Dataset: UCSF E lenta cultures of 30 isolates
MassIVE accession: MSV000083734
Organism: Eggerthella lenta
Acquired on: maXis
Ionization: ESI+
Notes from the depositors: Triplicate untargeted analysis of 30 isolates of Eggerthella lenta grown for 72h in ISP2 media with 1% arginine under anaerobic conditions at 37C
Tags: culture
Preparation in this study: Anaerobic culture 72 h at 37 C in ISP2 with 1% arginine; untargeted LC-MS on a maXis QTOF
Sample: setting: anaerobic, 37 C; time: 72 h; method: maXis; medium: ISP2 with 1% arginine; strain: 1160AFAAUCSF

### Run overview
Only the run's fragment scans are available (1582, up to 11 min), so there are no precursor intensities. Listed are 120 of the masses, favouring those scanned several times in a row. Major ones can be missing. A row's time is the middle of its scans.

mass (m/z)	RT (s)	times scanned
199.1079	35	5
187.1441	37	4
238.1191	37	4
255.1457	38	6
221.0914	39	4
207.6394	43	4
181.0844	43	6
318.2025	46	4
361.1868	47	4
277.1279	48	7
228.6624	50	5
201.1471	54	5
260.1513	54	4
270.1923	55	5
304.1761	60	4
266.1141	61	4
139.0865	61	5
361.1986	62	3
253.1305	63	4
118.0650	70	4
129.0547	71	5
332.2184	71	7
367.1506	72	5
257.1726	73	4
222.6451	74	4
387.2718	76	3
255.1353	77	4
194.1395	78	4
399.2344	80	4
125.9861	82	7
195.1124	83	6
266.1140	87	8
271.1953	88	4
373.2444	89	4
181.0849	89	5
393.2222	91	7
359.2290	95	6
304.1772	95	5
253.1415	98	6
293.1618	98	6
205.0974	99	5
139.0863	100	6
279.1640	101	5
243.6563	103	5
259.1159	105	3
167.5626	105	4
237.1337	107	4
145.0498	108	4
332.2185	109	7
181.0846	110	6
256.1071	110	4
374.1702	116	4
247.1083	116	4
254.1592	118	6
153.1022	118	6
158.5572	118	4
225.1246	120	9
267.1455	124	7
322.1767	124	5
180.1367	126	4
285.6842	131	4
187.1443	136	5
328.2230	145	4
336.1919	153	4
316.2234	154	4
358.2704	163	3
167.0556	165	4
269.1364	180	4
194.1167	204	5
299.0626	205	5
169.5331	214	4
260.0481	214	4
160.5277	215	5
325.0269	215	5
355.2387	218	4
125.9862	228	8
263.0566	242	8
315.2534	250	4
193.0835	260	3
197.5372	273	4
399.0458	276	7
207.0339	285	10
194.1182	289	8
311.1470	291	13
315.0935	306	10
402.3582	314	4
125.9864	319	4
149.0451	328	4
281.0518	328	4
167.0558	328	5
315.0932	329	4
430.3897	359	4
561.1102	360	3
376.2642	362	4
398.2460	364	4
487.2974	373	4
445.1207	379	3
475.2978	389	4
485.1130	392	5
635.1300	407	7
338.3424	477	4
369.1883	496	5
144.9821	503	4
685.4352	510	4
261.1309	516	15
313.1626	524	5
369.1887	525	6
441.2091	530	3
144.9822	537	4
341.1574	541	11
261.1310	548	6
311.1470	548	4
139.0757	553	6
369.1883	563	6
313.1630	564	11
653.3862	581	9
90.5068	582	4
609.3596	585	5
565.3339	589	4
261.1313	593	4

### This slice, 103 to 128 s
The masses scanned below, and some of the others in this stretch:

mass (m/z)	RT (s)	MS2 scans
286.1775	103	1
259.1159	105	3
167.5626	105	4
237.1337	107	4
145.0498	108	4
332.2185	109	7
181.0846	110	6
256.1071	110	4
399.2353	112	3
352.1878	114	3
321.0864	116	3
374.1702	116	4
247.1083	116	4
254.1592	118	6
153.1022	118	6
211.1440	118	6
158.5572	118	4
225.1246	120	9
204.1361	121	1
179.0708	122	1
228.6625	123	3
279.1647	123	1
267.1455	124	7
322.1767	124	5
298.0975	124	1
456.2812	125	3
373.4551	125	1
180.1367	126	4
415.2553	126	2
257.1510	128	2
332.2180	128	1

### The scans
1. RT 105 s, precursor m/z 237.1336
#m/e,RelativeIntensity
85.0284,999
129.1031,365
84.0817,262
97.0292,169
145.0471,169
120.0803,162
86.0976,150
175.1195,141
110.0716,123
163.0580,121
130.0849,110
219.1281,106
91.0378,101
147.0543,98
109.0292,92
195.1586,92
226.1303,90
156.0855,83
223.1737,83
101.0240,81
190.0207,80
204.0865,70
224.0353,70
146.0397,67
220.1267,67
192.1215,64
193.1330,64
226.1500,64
Fragments with one fitting formula: 129.1031 C6H13N2O+, 120.0803 C8H10N+, 86.0976 C5H12N+, 84.0817 C5H10N+. Often a marker: 120.0803 (phenylalanine immonium), 86.0976 (leucine or isoleucine immonium), 84.0817 (lysine or pipecolate immonium); isomers are possible. No formula scored well. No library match.

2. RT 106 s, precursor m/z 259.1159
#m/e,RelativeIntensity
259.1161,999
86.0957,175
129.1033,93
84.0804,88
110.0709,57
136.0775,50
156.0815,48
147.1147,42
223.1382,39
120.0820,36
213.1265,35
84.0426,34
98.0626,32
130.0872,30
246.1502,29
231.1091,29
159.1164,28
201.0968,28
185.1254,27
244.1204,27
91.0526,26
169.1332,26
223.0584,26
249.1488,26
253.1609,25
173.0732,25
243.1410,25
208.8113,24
Neutral losses: HCl to 223.1382. Fragments with one fitting formula: 159.1164 C12H15+, 130.0872 C6H12NO2+, 129.1033 C6H13N2O+, 120.0820 C8H10N+, 110.0709 C5H8N3+, 86.0957 C5H12N+, 84.0804 C5H10N+. Often a marker: 120.0820 (phenylalanine immonium), 110.0709 (histidine immonium), 86.0957 (leucine or isoleucine immonium); isomers are possible. No formula scored well. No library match.

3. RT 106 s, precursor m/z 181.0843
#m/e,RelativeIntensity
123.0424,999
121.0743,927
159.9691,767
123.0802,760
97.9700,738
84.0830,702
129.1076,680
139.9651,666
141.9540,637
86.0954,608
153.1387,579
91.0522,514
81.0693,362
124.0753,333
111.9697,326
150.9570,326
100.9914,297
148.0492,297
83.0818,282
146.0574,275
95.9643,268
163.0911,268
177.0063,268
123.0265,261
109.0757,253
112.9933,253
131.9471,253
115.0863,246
Fragments with one fitting formula: 115.0863 C5H11N2O+, 109.0757 C6H9N2+, 81.0693 C6H9+. No formula scored well. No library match.

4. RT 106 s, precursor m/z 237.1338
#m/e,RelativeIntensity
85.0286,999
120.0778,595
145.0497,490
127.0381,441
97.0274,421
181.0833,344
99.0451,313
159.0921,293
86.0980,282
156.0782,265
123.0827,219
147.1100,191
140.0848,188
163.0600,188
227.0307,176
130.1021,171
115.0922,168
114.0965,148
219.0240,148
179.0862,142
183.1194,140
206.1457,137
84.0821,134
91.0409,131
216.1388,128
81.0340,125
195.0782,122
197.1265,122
Fragments with one fitting formula: 159.0921 C10H11N2+. Often a marker: 159.0921 (tryptophan immonium); isomers are possible. No formula scored well. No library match.

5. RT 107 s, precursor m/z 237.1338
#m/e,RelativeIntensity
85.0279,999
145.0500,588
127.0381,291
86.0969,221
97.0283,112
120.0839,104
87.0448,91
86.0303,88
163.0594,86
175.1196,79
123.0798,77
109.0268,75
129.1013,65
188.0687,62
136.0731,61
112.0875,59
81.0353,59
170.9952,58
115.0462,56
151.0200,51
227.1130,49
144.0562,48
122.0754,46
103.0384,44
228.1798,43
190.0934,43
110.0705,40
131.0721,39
Fragments with one fitting formula: 87.0448 C4H7O2+, 86.0969 C5H12N+. Often a marker: 86.0969 (leucine or isoleucine immonium); isomers are possible. No formula scored well. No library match.

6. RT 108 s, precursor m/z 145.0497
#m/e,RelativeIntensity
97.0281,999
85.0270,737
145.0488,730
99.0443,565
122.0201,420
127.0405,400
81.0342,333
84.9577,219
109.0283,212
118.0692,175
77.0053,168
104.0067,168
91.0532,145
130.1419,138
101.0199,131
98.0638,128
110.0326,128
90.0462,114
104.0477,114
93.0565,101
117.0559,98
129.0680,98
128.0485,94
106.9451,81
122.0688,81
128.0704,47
Composition C6H9O4+; not identified further. This scan alone may not settle the call.

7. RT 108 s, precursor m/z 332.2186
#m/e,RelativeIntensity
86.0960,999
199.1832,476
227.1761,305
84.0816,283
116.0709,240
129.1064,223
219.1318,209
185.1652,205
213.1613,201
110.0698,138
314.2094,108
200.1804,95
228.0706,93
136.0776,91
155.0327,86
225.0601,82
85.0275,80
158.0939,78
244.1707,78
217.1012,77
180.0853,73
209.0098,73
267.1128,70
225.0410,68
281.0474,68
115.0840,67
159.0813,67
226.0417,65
Tentative composition C15H30N3O5+. Confidence 0.77.
Ranked candidates for C15H29N3O5 [M+H]+: Ile-Ile-Ser, CCC(C)C(N)C(=O)NC(C(=O)NC(CO)C(=O)O)C(C)CC: 0.14; Leu-Leu-Ser, CC(C)CC(N)C(=O)NC(CC(C)C)C(=O)NC(CO)C(=O)O: 0.12; Ile-Leu-Ser, CCC(C)C(N)C(=O)NC(CC(C)C)C(=O)NC(CO)C(=O)O: 0.09; Leu-Ile-Ser, CCC(C)C(NC(=O)C(N)CC(C)C)C(=O)NC(CO)C(=O)O: 0.07; Ile-Ser-Ile, CCC(C)C(N)C(=O)NC(CO)C(=O)NC(C(=O)O)C(C)CC: 0.06; not listed: 0.52
Assigned peaks: 84.0816 C5H10N+; 86.0960 C5H12N+; 116.0709 C5H10NO2+; 159.0813 C11H11O+; 185.1652 C10H21N2O+; 213.1613 C11H21N2O2+; 227.1761 C12H23N2O2+; 314.2094 C15H28N3O4+

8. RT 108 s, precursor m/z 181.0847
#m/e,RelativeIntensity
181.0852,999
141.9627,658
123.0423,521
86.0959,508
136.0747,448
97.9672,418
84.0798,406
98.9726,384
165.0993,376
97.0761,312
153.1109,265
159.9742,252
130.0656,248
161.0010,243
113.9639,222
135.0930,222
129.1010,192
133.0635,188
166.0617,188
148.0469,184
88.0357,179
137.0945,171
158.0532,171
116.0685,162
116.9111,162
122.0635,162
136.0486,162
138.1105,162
Likely inorganic or metal-containing ion. This scan alone may not settle the call. Confidence 0.78.

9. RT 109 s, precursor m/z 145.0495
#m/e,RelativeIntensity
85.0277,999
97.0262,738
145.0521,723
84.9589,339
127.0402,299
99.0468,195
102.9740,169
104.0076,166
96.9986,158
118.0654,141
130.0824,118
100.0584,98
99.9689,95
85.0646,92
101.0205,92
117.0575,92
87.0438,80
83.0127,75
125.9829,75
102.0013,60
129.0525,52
Neutral losses: C2H4O2 to 85.0277. Fragments with one fitting formula: 127.0402 C6H7O3+, 87.0438 C4H7O2+, 85.0277 C4H5O2+, 83.0127 C4H3O2+. No formula scored well. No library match.

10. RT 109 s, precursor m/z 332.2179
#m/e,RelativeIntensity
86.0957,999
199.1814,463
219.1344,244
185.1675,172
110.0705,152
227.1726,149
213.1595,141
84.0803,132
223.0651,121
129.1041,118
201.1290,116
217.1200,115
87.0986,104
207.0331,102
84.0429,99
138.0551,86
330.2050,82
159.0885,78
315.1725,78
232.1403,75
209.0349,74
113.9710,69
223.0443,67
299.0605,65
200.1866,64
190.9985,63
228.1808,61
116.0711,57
Ion C15H30N3O5+, likely [M+H]+ of C15H29N3O5; structure open. Confidence 0.93.
Assigned peaks: 84.0803 C5H10N+; 86.0957 C5H12N+; 110.0705 C5H8N3+; 116.0711 C5H10NO2+; 138.0551 C7H8NO2+; 199.1814 C11H23N2O+; 201.1290 C14H17O+; 213.1595 C11H21N2O2+; 217.1200 C9H17N2O4+; 219.1344 C9H19N2O4+

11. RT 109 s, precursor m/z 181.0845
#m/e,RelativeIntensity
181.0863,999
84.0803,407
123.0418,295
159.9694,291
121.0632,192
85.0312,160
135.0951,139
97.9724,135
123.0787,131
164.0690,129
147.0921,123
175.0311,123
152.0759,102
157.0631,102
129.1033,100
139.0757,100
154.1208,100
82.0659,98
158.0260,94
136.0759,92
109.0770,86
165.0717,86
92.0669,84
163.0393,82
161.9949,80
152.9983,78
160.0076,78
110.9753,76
Neutral losses: C2H4O2 to 121.0632. Fragments with one fitting formula: 109.0770 C6H9N2+. No formula scored well. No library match.

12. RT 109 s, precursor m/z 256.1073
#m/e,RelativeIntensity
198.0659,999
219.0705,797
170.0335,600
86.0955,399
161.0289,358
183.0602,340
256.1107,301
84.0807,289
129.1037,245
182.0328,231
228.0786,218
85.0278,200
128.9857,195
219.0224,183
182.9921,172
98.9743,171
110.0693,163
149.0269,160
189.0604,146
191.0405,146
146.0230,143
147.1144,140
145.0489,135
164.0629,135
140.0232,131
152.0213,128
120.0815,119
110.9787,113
Tentative composition C14H14N3O2+. Possibly formed in the source.

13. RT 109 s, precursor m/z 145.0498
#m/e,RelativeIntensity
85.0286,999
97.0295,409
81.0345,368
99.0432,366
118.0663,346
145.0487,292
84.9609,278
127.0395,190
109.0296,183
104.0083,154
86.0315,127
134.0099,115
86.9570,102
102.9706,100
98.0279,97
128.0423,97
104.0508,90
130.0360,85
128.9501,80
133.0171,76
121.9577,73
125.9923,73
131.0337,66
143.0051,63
Composition C6H9O4+; not identified further. This scan alone may not settle the call. Confidence 0.98.
Assigned peaks: 81.0345 C5H5O+; 85.0286 C4H5O2+; 97.0295 C5H5O2+; 99.0432 C5H7O2+; 109.0296 C6H5O2+; 127.0395 C6H7O3+; 131.0337 C5H7O4+; 145.0487 precursor

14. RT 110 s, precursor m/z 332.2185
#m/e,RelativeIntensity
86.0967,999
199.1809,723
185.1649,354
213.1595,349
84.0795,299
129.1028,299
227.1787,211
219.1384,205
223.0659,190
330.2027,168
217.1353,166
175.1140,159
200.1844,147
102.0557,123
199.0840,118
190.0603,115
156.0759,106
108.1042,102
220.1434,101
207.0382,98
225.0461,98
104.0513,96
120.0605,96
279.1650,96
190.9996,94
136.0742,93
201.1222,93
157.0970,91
Tentative composition C15H30N3O5+. Confidence 0.87.
Ranked candidates for C15H29N3O5 [M+H]+: Marimastat, CNC(=O)C(NC(=O)C(CC(C)C)C(O)C(=O)NO)C(C)(C)C: 0.25; Ile-Leu-Ser, CCC(C)C(N)C(=O)NC(CC(C)C)C(=O)NC(CO)C(=O)O: 0.08; Leu-Leu-Ser, CC(C)CC(N)C(=O)NC(CC(C)C)C(=O)NC(CO)C(=O)O: 0.08; Ile-Ile-Ser, CCC(C)C(N)C(=O)NC(C(=O)NC(CO)C(=O)O)C(C)CC: 0.05; Ile-Ser-Ile, CCC(C)C(N)C(=O)NC(CO)C(=O)NC(C(=O)O)C(C)CC: 0.05; not listed: 0.49
Assigned peaks: 86.0967 C5H12N+; 102.0557 C4H8NO2+; 129.1028 C6H13N2O+; 157.0970 C7H13N2O2+; 185.1649 C10H21N2O+; 199.0840 C9H13NO4+•; 199.1809 C11H23N2O+; 213.1595 C11H21N2O2+; 217.1353 C13H17N2O+; 219.1384 C14H19O2+

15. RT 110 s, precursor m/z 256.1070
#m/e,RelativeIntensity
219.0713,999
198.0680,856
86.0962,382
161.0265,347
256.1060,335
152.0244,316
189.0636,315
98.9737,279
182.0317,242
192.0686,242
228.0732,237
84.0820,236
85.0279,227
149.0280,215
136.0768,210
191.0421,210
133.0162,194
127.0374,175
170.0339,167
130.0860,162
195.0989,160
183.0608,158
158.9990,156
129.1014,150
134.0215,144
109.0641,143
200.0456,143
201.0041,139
Tentative composition C14H14N3O2+. Possibly formed in the source.

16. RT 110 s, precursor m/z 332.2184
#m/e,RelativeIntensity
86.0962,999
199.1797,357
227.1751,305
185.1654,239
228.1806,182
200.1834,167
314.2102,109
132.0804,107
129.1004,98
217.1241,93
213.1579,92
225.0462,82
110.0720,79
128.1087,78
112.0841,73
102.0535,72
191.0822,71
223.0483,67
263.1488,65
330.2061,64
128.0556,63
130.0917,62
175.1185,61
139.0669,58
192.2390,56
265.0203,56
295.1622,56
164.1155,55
Tentative composition C15H30N3O5+. Confidence 0.58.
Ranked candidates for C15H29N3O5 [M+H]+: Ile-Leu-Ser, CCC(C)C(N)C(=O)NC(CC(C)C)C(=O)NC(CO)C(=O)O: 0.15; Ile-Val-Thr, CCC(C)C(N)C(=O)NC(C(=O)NC(C(=O)O)C(C)O)C(C)C: 0.08; Leu-Leu-Ser, CC(C)CC(N)C(=O)NC(CC(C)C)C(=O)NC(CO)C(=O)O: 0.08; Ile-Ile-Ser, CCC(C)C(N)C(=O)NC(C(=O)NC(CO)C(=O)O)C(C)CC: 0.06; Leu-Ile-Ser, CCC(C)C(NC(=O)C(N)CC(C)C)C(=O)NC(CO)C(=O)O: 0.05; not listed: 0.58
Assigned peaks: 86.0962 C5H12N+; 110.0720 C5H8N3+; 132.0804 C9H10N+; 185.1654 C10H21N2O+; 199.1797 C11H23N2O+; 217.1241 C14H17O2+; 227.1751 C12H23N2O2+

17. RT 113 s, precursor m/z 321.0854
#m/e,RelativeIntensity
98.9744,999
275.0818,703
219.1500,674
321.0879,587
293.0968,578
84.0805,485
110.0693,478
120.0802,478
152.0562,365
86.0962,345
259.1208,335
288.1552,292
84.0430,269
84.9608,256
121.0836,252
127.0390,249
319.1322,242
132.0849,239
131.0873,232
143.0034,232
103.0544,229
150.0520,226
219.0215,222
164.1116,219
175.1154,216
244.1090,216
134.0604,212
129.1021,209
Fragments with one fitting formula: 120.0802 C8H10N+, 103.0544 C8H7+, 86.0962 C5H12N+, 84.0805 C5H10N+. Often a marker: 120.0802 (phenylalanine immonium), 86.0962 (leucine or isoleucine immonium), 84.0805 (lysine or pipecolate immonium); isomers are possible. No formula scored well. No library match.

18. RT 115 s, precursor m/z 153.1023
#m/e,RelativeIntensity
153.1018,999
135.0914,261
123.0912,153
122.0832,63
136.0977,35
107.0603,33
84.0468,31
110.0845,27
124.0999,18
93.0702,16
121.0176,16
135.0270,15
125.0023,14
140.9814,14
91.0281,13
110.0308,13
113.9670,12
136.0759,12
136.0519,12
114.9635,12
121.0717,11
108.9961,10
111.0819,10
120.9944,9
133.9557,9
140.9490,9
Ion C8H13N2O+, likely [M+H]+ of C8H12N2O; structure open. Confidence 0.94.
Assigned peaks: 93.0702 C7H9+; 107.0603 C6H7N2+; 122.0832 C7H10N2+•; 123.0912 C7H11N2+; 135.0914 C8H11N2+; 136.0759 C8H10NO+; 153.1018 precursor

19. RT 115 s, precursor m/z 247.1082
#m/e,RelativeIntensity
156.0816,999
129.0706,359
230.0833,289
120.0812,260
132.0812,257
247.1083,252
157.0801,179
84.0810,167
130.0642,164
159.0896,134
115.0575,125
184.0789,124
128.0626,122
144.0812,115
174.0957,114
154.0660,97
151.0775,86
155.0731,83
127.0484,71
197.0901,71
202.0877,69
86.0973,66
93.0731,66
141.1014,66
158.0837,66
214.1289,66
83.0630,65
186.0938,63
Composition C13H15N2O3+; not identified further. Confidence 0.99.
Assigned peaks: 84.0810 C5H10N+; 120.0812 C8H10N+; 128.0626 C10H8+•; 129.0706 C10H9+; 132.0812 C9H10N+; 144.0812 C10H10N+; 154.0660 C11H8N+; 156.0816 C11H10N+; 202.0877 C12H12NO2+; 247.1083 precursor

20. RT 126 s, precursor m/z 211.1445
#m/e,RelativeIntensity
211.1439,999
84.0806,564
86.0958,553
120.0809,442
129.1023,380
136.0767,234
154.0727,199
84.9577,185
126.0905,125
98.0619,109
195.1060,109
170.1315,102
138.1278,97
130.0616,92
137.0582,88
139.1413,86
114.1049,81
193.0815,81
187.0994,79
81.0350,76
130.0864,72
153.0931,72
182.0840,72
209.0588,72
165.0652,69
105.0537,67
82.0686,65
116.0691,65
Composition C11H19N2O2+; not identified further. Confidence 0.97.
Assigned peaks: 84.0806 C5H10N+; 86.0958 C5H12N+; 120.0809 C8H10N+; 129.1023 C6H13N2O+; 130.0864 C6H12NO2+; 136.0767 C8H10NO+; 138.1278 C9H16N+; 211.1439 precursor

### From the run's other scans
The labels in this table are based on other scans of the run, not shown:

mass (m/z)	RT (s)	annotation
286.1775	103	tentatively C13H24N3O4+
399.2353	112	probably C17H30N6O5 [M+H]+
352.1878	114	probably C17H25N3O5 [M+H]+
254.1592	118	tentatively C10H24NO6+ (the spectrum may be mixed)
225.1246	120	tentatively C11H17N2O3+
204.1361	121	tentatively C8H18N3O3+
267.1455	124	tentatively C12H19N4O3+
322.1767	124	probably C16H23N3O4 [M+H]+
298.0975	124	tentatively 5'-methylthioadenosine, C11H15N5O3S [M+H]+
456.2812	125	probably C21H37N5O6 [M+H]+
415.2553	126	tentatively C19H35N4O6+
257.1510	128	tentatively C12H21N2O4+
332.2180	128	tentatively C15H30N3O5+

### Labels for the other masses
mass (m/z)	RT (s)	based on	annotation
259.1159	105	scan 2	no label
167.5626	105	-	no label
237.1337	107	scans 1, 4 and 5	no label
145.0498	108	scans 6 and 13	probably C6H9O4+
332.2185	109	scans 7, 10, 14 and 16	probably C15H29N3O5 [M+H]+
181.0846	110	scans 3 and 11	no label
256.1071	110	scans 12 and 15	tentatively C14H14N3O2+
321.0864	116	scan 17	no label
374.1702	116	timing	probably [M+Na]+ of the molecule that gives 352.1878 (C17H25N3O5)
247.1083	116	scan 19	C13H15N2O3+
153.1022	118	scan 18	probably C8H12N2O [M+H]+
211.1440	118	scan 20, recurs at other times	C11H19N2O2+ (perhaps background, or a peak's tail)
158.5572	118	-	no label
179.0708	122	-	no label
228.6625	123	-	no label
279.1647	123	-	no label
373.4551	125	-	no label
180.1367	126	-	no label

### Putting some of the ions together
- At 114 s, 2 masses probably come from one molecule, C17H25N3O5: 352.1878 [M+H]+ and 374.1702 [M+Na]+.